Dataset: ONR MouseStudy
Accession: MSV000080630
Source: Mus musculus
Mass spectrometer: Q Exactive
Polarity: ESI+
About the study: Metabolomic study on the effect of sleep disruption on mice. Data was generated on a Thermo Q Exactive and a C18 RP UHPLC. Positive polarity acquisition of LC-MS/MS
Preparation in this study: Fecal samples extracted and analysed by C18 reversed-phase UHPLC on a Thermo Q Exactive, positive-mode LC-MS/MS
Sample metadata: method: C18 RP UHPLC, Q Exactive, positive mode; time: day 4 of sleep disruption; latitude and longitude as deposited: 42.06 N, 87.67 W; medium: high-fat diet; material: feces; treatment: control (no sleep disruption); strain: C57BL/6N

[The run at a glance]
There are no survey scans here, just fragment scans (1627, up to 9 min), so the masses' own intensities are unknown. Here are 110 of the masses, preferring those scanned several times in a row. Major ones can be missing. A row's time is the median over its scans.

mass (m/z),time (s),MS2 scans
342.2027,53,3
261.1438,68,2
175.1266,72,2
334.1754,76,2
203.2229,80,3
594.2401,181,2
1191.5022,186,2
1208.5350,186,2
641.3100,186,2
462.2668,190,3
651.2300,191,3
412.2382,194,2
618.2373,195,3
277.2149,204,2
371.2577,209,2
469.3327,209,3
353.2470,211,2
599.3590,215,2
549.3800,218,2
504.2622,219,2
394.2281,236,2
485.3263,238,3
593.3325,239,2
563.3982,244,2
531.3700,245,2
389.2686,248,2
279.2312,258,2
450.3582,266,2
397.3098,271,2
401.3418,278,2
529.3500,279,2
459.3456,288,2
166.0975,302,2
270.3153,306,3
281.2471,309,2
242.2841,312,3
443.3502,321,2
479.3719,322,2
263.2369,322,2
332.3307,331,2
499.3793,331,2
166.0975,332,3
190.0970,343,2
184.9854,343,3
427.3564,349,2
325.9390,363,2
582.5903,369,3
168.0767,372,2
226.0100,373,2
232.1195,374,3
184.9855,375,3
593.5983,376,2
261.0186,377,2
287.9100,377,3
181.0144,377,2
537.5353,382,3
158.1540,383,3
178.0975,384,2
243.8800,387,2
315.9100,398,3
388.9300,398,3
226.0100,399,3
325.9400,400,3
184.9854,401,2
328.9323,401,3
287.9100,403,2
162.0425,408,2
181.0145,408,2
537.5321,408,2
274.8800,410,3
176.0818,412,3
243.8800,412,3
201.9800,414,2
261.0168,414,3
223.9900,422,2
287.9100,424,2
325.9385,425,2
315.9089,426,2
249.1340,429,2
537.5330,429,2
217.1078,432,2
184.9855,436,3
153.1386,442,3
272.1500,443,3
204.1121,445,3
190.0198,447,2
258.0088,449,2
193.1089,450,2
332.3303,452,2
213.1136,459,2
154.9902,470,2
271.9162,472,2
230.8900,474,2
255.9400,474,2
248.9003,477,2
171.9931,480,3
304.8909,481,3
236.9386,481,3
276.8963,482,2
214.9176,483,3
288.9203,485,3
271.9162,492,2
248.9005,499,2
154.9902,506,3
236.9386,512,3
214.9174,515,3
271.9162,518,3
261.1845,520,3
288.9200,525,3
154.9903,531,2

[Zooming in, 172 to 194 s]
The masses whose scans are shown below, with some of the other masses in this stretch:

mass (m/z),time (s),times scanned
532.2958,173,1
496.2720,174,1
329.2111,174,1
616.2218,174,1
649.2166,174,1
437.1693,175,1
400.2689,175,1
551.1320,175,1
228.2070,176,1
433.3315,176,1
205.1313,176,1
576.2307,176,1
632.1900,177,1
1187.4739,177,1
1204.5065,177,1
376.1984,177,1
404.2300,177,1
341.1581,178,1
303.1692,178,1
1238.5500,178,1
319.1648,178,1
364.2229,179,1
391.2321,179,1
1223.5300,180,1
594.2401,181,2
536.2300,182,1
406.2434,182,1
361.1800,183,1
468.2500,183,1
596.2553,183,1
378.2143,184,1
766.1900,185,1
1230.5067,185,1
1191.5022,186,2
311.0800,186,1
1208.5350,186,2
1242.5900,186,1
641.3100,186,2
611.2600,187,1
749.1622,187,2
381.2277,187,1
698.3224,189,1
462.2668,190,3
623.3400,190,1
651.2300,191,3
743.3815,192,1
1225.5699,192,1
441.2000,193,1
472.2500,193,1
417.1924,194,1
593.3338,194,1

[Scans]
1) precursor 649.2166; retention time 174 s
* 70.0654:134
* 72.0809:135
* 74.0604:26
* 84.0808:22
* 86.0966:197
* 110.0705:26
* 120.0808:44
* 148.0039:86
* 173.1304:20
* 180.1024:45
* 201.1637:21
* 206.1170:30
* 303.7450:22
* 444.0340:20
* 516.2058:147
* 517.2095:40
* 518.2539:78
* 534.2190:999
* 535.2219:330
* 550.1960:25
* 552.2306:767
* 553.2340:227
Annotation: Small ions: 86.0966 C5H12N+, 72.0809 C4H10N+, 70.0654 C4H8N+. Commonly read as 86.0966 (leucine or isoleucine immonium), though other structures fit.

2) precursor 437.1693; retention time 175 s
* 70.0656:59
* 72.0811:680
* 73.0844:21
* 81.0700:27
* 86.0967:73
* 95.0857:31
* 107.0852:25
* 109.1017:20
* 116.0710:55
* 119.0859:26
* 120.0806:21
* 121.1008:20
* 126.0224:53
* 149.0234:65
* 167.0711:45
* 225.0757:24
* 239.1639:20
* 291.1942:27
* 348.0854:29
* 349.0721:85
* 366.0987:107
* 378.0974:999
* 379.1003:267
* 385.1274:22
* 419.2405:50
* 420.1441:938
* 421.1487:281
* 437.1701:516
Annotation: Best ion formula, uncertain: C24H25N2O6+. This scan alone may not settle the call. Confidence 0.77.
Assigned peaks: 70.0656 C4H8N+; 72.0811 C4H10N+; 86.0967 C5H12N+; 116.0710 C5H10NO2+; 149.0234 C8H5O3+; 167.0711 C9H11O3+; 349.0721 C20H13O6+ (C4H12N2 lost); 366.0987 C20H16NO6+ (C4H9N lost); 378.0974 C21H16NO6+ (C3H9N lost); 420.1441 C24H22NO6+ (NH3 lost); 437.1701 precursor

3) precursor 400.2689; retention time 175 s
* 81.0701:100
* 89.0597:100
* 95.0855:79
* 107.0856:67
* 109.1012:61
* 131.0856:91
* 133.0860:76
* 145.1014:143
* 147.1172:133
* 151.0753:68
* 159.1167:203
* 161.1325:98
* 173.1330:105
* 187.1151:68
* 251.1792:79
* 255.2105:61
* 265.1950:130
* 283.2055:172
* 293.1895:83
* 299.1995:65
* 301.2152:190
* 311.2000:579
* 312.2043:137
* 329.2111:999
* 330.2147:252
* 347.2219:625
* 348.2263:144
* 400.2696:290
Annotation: Ion C21H38NO6+, likely [M+NH4]+ of C21H34O6; structure open. Confidence 0.85. Likely class: Steroids and steroid derivatives.
Assigned peaks: 81.0701 C6H9+; 95.0855 C7H11+; 107.0856 C8H11+; 109.1012 C8H13+; 131.0856 C10H11+; 145.1014 C11H13+; 147.1172 C11H15+; 151.0753 C9H11O2+; 159.1167 C12H15+; 161.1325 C12H17+; 173.1330 C13H17+; 251.1792 C19H23+; 255.2105 C19H27+; 265.1950 C20H25+; 283.2055 C20H27O+; 299.1995 C20H27O2+; 301.2152 C20H29O2+; 311.2000 C21H27O2+; 329.2111 C21H29O3+; 347.2219 C21H31O4+ (2 H2O + NH3 lost); 400.2696 precursor

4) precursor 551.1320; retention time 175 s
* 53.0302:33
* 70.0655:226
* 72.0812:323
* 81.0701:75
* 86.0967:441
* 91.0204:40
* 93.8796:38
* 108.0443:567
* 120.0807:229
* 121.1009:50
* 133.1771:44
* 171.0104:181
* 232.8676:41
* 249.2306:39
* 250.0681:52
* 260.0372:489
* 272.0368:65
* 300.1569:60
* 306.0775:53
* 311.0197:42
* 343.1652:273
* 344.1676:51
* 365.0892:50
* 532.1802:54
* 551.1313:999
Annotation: Small ions: 121.1009 C9H13+, 120.0807 C8H10N+, 86.0967 C5H12N+, 81.0701 C6H9+, 72.0812 C4H10N+, 70.0655 C4H8N+. Commonly read as 120.0807 (phenylalanine immonium), 86.0967 (leucine or isoleucine immonium), 70.0655 (proline immonium), though other structures fit.

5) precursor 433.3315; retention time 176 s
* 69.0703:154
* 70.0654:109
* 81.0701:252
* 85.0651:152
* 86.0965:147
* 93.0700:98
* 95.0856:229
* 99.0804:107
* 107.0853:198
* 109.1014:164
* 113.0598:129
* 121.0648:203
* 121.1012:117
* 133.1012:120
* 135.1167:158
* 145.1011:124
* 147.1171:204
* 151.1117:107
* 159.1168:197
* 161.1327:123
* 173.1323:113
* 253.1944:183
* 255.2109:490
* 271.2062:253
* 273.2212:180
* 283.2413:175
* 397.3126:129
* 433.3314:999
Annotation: Losses from the precursor: 2 H2O to 397.3126. Small ions: 173.1323 C13H17+, 161.1327 C12H17+, 159.1168 C12H15+, 147.1171 C11H15+, 145.1011 C11H13+, 135.1167 C10H15+, 133.1012 C10H13+, 121.1012 C9H13+, 109.1014 C8H13+, 107.0853 C8H11+, 95.0856 C7H11+, 93.0700 C7H9+, 86.0965 C5H12N+, 81.0701 C6H9+, 70.0654 C4H8N+, 69.0703 C5H9+. Commonly read as 86.0965 (leucine or isoleucine immonium), 70.0654 (proline immonium), though other structures fit.

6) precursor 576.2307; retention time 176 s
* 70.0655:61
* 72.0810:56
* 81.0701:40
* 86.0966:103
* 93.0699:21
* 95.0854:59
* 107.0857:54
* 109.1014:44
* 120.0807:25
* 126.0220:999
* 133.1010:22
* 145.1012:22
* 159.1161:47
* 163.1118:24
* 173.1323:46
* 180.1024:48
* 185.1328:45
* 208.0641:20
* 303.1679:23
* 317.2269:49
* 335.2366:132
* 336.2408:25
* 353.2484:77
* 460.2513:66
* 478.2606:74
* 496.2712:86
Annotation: Best ion formula, uncertain: C26H42NO9S2+. Another ion of the same compound would help confirm this. Confidence 0.58.
Assigned peaks: 70.0655 C4H8N+; 72.0810 C4H10N+; 81.0701 C6H9+; 86.0966 C5H12N+; 95.0854 C7H11+; 107.0857 C8H11+; 109.1014 C8H13+; 126.0220 C2H8NO3S+; 159.1161 C12H15+; 173.1323 C13H17+; 180.1024 C10H14NO2+; 185.1328 C14H17+; 317.2269 C24H29+; 335.2366 C24H31O+; 353.2484 C24H33O2+; 460.2513 C22H38NO9+ (C4H4S2 lost); 478.2606 C26H40NO5S+ (H2O4S lost); 496.2712 C26H42NO6S+ (SO3 lost)

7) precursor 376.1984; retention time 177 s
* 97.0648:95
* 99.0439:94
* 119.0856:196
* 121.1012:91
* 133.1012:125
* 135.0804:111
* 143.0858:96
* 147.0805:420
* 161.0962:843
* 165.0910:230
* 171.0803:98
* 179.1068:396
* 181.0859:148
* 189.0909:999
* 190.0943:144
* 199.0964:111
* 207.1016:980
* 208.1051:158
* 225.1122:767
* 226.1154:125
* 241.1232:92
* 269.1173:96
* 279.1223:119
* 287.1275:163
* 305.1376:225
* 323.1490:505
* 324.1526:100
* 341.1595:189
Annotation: Best ion formula, uncertain: C17H30NO8+. Confidence 0.69.
Assigned peaks: 97.0648 C6H9O+; 99.0439 C5H7O2+; 119.0856 C9H11+; 121.1012 C9H13+; 133.1012 C10H13+; 135.0804 C9H11O+; 143.0858 C11H11+; 147.0805 C10H11O+; 161.0962 C11H13O+; 165.0910 C10H13O2+; 171.0803 C12H11O+; 179.1068 C11H15O2+ (C6H15NO6 lost); 181.0859 C10H13O3+ (C7H17NO5 lost); 189.0909 C12H13O2+; 199.0964 C10H15O4+ (C7H15NO4 lost); 225.1122 C12H17O4+ (C5H13NO4 lost); 241.1232 C16H17O2+; 279.1223 C15H19O5+; 287.1275 C17H19O4+; 305.1376 C17H21O5+; 323.1490 C17H23O6+ (2 H2O + NH3 lost); 341.1595 C17H25O7+ (H2O + NH3 lost)

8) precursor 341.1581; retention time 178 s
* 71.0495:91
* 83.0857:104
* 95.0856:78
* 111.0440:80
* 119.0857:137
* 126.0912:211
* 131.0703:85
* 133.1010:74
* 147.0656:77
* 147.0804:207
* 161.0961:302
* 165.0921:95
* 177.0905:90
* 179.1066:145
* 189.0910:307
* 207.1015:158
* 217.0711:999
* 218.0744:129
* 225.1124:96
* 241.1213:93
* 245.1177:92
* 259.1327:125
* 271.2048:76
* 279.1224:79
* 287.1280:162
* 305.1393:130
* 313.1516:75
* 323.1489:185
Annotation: Best ion formula, uncertain: C15H26NaO7+. The call may need more than this one scan. Confidence 0.58.
Assigned peaks: 71.0495 C4H7O+; 83.0857 C6H11+; 95.0856 C7H11+; 111.0440 C6H7O2+; 119.0857 C9H11+; 131.0703 C6H11O3+; 133.1010 C10H13+; 147.0656 C6H11O4+ (C9H15NaO3 lost); 147.0804 C10H11O+; 161.0961 C11H13O+; 165.0921 C10H13O2+; 177.0905 C11H13O2+; 179.1066 C11H15O2+; 189.0910 C12H13O2+; 207.1015 C12H15O3+; 217.0711 C9H13O6+ (C6H13NaO lost); 225.1124 C12H17O4+; 245.1177 C15H17O3+; 323.1489 C15H24NaO6+ (H2O lost)

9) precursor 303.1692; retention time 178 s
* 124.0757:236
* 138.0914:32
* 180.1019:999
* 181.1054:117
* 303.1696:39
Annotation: Best ion formula, uncertain: C17H23N2O3+. Confidence 0.53.
Assigned peaks: 124.0757 C7H10NO+ (C10H13NO2 lost); 180.1019 C10H14NO2+ (C7H9NO lost); 303.1696 precursor

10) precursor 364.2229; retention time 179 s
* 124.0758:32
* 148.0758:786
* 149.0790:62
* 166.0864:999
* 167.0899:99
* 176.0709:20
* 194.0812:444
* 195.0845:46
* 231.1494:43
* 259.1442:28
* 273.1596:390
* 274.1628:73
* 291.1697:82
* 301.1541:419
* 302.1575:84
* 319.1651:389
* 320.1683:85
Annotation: Losses from the precursor: C2H7N to 319.1651, C3H9NO2 to 273.1596. Candidate ion formulas, none certain: C19H30N3O4+ 0.35.

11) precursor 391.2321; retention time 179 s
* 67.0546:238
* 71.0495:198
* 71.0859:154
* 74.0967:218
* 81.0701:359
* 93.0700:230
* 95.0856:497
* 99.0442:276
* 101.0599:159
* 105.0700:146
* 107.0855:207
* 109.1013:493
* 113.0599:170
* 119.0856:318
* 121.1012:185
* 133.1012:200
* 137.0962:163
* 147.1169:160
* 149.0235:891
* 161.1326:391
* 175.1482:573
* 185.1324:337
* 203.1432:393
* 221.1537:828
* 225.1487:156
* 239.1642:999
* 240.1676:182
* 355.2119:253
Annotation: Losses from the precursor: 2 H2O to 355.2119. Small ions: 161.1326 C12H17+, 147.1169 C11H15+, 133.1012 C10H13+, 121.1012 C9H13+, 119.0856 C9H11+, 109.1013 C8H13+, 107.0855 C8H11+, 105.0700 C8H9+, 95.0856 C7H11+, 93.0700 C7H9+, 81.0701 C6H9+, 74.0967 C4H12N+, 71.0859 C5H11+, 67.0546 C5H7+.

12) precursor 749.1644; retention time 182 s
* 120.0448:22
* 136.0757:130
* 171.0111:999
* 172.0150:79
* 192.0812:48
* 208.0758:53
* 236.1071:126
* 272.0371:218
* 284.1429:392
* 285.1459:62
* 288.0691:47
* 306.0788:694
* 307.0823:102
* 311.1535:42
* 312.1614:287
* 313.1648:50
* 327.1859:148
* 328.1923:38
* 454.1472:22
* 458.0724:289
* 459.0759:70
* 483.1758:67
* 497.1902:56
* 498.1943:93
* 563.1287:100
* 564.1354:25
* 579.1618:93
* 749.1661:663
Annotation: Acid Blue 9, C37H36N2O9S3, [M+H]+, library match (level 2). SMILES c1(S(=O)(=O)O)cccc(C[N+](CC)=C2C=CC(=C(c3ccc(N(CC)Cc4cccc(S(=O)(=O)[O-])c4)cc3)c3ccccc3S(=O)(=O)O)C=C2)c1. Belongs to Benzene and substituted derivatives.
Assigned peaks: 136.0757 C8H10NO+; 171.0111 C7H7O3S+; 192.0812 C14H10N+; 208.0758 C14H10NO+; 236.1071 C16H14NO+; 272.0371 C14H10NO3S+; 284.1429 C21H18N+; 288.0691 C15H14NO3S+; 306.0788 C15H16NO4S+; 749.1661 precursor

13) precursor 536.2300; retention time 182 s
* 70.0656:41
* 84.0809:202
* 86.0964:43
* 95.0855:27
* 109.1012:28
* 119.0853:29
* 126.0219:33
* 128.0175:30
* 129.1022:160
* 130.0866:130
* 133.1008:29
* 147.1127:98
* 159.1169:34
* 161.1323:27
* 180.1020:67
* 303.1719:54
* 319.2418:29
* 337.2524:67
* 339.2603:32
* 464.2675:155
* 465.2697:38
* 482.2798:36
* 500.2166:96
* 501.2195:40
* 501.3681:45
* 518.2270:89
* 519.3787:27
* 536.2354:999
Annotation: Small ions: 161.1323 C12H17+, 159.1169 C12H15+, 147.1127 C6H15N2O2+, 133.1008 C10H13+, 119.0853 C9H11+, 109.1012 C8H13+, 95.0855 C7H11+, 86.0964 C5H12N+, 84.0809 C5H10N+, 70.0656 C4H8N+. Commonly read as 86.0964 (leucine or isoleucine immonium), 84.0809 (lysine or pipecolate immonium), 70.0656 (proline immonium), though other structures fit.

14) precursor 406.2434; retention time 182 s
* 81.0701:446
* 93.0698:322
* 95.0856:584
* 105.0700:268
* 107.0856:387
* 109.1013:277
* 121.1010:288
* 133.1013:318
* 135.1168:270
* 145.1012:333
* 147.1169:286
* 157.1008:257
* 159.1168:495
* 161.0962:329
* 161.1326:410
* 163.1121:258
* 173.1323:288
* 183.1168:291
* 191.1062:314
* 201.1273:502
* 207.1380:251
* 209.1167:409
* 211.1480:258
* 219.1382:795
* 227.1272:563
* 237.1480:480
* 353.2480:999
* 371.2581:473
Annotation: Small ions: 173.1323 C13H17+, 161.1326 C12H17+, 159.1168 C12H15+, 157.1008 C12H13+, 147.1169 C11H15+, 145.1012 C11H13+, 135.1168 C10H15+, 133.1013 C10H13+, 121.1010 C9H13+, 109.1013 C8H13+, 107.0856 C8H11+, 105.0700 C8H9+, 95.0856 C7H11+, 93.0698 C7H9+, 81.0701 C6H9+.

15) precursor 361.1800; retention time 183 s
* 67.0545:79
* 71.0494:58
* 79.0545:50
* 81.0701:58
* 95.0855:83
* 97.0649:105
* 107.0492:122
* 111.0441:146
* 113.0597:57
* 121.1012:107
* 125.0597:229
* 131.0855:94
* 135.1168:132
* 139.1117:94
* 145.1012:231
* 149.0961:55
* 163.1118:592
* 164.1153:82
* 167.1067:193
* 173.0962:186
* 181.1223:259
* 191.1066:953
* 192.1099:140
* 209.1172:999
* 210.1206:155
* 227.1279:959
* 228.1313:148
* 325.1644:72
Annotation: Small ions: 145.1012 C11H13+, 135.1168 C10H15+, 131.0855 C10H11+, 121.1012 C9H13+, 95.0855 C7H11+, 81.0701 C6H9+, 67.0545 C5H7+.

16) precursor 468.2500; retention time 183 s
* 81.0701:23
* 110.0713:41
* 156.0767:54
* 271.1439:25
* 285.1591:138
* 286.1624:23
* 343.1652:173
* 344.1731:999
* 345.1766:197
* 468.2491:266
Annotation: Best ion formula, uncertain: C26H34N3O5+. The call may need more than this one scan. Confidence 0.57.
Assigned peaks: 110.0713 C5H8N3+; 156.0767 C6H10N3O2+; 285.1591 C17H21N2O2+ (C9H13NO3 lost); 343.1652 C19H23N2O4+ (C7H11NO lost); 344.1731 C19H24N2O4+•; 468.2491 precursor

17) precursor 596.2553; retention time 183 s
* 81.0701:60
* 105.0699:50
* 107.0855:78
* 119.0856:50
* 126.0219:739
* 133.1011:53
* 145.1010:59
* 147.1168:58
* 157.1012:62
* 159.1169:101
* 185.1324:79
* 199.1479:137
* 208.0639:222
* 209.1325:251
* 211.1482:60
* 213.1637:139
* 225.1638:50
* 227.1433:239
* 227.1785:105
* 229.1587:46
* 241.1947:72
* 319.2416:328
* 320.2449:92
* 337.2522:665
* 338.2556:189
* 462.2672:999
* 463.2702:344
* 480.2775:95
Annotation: [M+H]+ of C26H45NO10S2; a weak lead is 3-Sulfocholyltaurine, CC(CCC(=O)NCCS(=O)(=O)O)C1CCC2C3C(O)CC4CC(OS(=O)(=O)O)CCC4(C)C3CC(O)C12C or something close to it. Confidence 0.52. Likely class: Steroids and steroid derivatives.
Possible structures for C26H45NO10S2 [M+H]+ (probability): 40% 3-Sulfocholyltaurine, CC(CCC(=O)NCCS(=O)(=O)O)C1CCC2C3C(O)CC4CC(OS(=O)(=O)O)CCC4(C)C3CC(O)C12C; 13% CC(CCC(=O)NCCS(=O)(=O)O)C1CCC2C3C(OS(=O)(=O)O)CC4CC(O)CCC4(C)C3CC(O)C12C; 6% CC(CCC(=O)NCCS(=O)(=O)O)C1CCC2C3C(OS(=O)(=O)O)C(O)C4CC(O)CCC4(C)C3CCC12C; 41% none of these
Assigned peaks: 81.0701 C6H9+; 105.0699 C8H9+; 107.0855 C8H11+; 119.0856 C9H11+; 126.0219 C2H8NO3S+; 133.1011 C10H13+; 145.1010 C11H13+; 147.1168 C11H15+; 157.1012 C12H13+; 159.1169 C12H15+; 185.1324 C14H17+; 199.1479 C15H19+; 208.0639 C7H14NO4S+; 209.1325 C16H17+; 211.1482 C16H19+; 213.1637 C16H21+; 225.1638 C17H21+; 227.1433 C16H19O+; 227.1785 C17H23+; 229.1587 C16H21O+; 241.1947 C18H25+; 319.2416 C24H31+; 337.2522 C24H33O+; 462.2672 C22H40NO9+ (C4H6OS2 lost); 480.2775 C22H42NO10+ (C4H4S2 lost)

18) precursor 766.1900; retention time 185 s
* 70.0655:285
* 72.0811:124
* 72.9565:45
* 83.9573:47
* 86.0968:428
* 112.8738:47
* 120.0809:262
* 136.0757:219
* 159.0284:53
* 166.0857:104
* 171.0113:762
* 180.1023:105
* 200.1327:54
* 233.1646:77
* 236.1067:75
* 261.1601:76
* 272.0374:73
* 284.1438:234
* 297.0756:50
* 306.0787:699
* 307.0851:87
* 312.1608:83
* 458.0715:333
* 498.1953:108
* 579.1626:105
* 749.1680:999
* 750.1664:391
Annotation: Appears at about the same time as scan 12, and together they fit one molecule, C37H36N2O9S3, as [M+H]+ there and [M+NH4]+ here. Likely Acid Blue 9, CCN(Cc1cccc(S(=O)(=O)O)c1)c1ccc(C(=C2C=CC(=[N+](CC)Cc3cccc(S(=O)(=O)[O-])c3)C=C2)c2ccccc2S(=O)(=O)O)cc1 (C37H36N2O9S3, [M+NH4]+). Confidence 0.74. Likely class: Benzene and substituted derivatives.
Possible structures for C37H36N2O9S3 [M+NH4]+ (probability): 74% Acid Blue 9, CCN(Cc1cccc(S(=O)(=O)O)c1)c1ccc(C(=C2C=CC(=[N+](CC)Cc3cccc(S(=O)(=O)[O-])c3)C=C2)c2ccccc2S(=O)(=O)O)cc1; 3% CCN(Cc1ccccc1S(=O)(=O)O)c1ccc(C(=C2C=CC(=[N+](CC)Cc3ccccc3S(=O)(=O)O)C=C2)c2ccccc2S(=O)(=O)[O-])cc1; 3% C.I. Acid Green 5, CCN(Cc1cccc(S(=O)(=O)O)c1)c1ccc(C(=C2C=CC(=[N+](CC)Cc3cccc(S(=O)(=O)[O-])c3)C=C2)c2ccc(S(=O)(=O)O)cc2)cc1; 20% none of these
Assigned peaks: 70.0655 C4H8N+; 72.0811 C4H10N+; 86.0968 C5H12N+; 120.0809 C8H10N+; 136.0757 C8H10NO+; 159.0284 C6H7O5+; 166.0857 C9H12NO2+; 171.0113 C7H7O3S+; 180.1023 C10H14NO2+; 233.1646 C14H21N2O+; 261.1601 C15H21N2O2+; 749.1680 C37H37N2O9S3+ (NH3 lost)

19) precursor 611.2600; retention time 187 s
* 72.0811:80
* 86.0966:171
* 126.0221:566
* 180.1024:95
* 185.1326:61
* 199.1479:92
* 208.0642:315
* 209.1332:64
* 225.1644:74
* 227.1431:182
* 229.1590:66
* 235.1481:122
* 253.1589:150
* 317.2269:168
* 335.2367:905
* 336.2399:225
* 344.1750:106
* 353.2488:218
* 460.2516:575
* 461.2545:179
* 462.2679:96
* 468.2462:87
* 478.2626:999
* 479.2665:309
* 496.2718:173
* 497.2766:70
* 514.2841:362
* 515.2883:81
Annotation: Small ions: 86.0966 C5H12N+, 72.0811 C4H10N+. Commonly read as 86.0966 (leucine or isoleucine immonium), though other structures fit.

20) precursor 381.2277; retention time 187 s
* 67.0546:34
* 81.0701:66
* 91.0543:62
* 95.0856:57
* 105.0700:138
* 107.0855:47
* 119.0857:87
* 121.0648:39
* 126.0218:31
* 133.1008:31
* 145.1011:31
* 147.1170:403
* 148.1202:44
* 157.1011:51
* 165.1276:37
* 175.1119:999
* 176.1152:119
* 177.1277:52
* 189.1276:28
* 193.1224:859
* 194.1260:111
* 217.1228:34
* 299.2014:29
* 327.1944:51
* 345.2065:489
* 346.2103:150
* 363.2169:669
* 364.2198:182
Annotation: Ion C21H33O6+, likely [M+H]+ of C21H32O6; structure open. Confidence 0.75.
Assigned peaks: 81.0701 C6H9+; 91.0543 C7H7+; 95.0856 C7H11+; 105.0700 C8H9+; 107.0855 C8H11+; 119.0857 C9H11+; 147.1170 C11H15+; 157.1011 C12H13+; 175.1119 C12H15O+; 177.1277 C12H17O+; 193.1224 C12H17O2+ (C9H16O4 lost); 327.1944 C21H27O3+ (3 H2O lost); 345.2065 C21H29O4+ (2 H2O lost); 363.2169 C21H31O5+ (H2O lost)

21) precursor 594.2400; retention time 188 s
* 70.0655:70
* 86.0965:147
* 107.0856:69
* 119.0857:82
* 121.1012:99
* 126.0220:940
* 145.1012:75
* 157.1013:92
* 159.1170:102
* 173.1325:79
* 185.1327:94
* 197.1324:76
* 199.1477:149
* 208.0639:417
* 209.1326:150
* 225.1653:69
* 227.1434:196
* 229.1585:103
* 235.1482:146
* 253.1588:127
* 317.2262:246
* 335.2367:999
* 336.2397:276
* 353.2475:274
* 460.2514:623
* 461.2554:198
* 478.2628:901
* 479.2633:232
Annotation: Ion C26H44NO10S2+, likely [M+H]+ of C26H43NO10S2; structure open. Confidence 0.75. Likely class: Steroids and steroid derivatives.
Assigned peaks: 70.0655 C4H8N+; 86.0965 C5H12N+; 107.0856 C8H11+; 119.0857 C9H11+; 121.1012 C9H13+; 126.0220 C2H8NO3S+; 145.1012 C11H13+; 157.1013 C12H13+; 159.1170 C12H15+; 173.1325 C13H17+; 185.1327 C14H17+; 197.1324 C15H17+; 199.1477 C15H19+; 208.0639 C7H14NO4S+; 209.1326 C16H17+; 225.1653 C17H21+; 227.1434 C16H19O+; 229.1585 C16H21O+; 235.1482 C18H19+; 253.1588 C18H21O+; 317.2262 C24H29+; 335.2367 C24H31O+; 353.2475 C24H33O2+; 460.2514 C22H38NO9+ (C4H6OS2 lost)

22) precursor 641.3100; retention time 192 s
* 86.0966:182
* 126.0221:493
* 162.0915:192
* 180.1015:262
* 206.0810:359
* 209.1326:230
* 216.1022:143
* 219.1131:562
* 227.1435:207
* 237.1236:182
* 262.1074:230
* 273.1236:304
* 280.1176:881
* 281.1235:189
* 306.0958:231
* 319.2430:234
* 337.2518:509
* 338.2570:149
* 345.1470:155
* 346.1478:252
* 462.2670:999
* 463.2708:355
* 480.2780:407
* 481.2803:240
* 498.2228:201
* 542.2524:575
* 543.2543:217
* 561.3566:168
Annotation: Losses from the precursor: SO3 to 561.3566. Small ions: 86.0966 C5H12N+. Commonly read as 86.0966 (leucine or isoleucine immonium), though other structures fit.

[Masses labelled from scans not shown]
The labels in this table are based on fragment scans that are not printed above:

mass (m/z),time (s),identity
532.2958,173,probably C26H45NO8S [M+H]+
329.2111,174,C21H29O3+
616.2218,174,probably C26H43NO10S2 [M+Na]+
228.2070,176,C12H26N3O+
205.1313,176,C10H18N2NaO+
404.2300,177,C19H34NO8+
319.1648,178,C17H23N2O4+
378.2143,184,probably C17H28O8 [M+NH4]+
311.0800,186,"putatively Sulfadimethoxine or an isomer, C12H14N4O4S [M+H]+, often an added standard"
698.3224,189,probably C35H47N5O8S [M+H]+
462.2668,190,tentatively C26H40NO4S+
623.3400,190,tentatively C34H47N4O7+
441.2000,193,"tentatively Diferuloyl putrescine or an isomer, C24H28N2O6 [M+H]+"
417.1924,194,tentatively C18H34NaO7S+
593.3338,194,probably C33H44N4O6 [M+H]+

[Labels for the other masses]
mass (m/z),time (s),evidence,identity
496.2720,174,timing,probably [M+H-2H2O]+ of the molecule that gives 532.2958 (C26H45NO8S)
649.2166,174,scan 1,unknown
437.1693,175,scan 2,tentatively C24H25N2O6+
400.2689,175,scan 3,probably C21H34O6 [M+NH4]+
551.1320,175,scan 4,unknown
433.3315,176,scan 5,unknown
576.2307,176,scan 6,tentatively C26H42NO9S2+
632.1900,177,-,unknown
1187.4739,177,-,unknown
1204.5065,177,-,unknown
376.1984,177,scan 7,tentatively C17H30NO8+
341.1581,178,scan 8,tentatively C15H26NaO7+
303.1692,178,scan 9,tentatively C17H23N2O3+
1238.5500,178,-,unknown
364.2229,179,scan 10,unknown
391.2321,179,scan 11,unknown
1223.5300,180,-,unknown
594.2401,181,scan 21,probably C26H43NO10S2 [M+H]+
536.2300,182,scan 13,unknown
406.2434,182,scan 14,unknown
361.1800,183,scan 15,unknown
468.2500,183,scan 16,tentatively C26H34N3O5+
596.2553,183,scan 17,"tentatively 3-Sulfocholyltaurine or an isomer, C26H45NO10S2 [M+H]+"
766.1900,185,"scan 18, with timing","probably [M+NH4]+ of the molecule that gives 749.1622 (putatively Acid Blue 9), usually a lab contaminant"
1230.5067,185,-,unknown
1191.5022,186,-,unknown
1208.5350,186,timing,probably [2M+NH4]+ of the molecule that gives 596.2553 (tentatively 3-Sulfocholyltaurine or an isomer)
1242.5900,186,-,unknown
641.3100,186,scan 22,unknown
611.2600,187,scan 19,unknown
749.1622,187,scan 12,"putatively Acid Blue 9, C37H36N2O9S3 [M+H]+, usually a lab contaminant"
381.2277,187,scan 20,probably C21H32O6 [M+H]+
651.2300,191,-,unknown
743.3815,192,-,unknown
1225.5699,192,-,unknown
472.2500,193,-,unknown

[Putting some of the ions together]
- At 173 s, 2 masses probably come from one molecule, C26H45NO8S: 532.2958 [M+H]+ and 496.2720 [M+H-2H2O]+.
- At 183 s, 2 masses probably come from one molecule, tentatively 3-Sulfocholyltaurine or an isomer (C26H45NO10S2): 596.2553 [M+H]+ and 1208.5350 [2M+NH4]+.
- At 187 s, 2 masses probably come from one molecule, putatively Acid Blue 9 (C37H36N2O9S3), usually a lab contaminant: 749.1622 [M+H]+ and 766.1900 [M+NH4]+.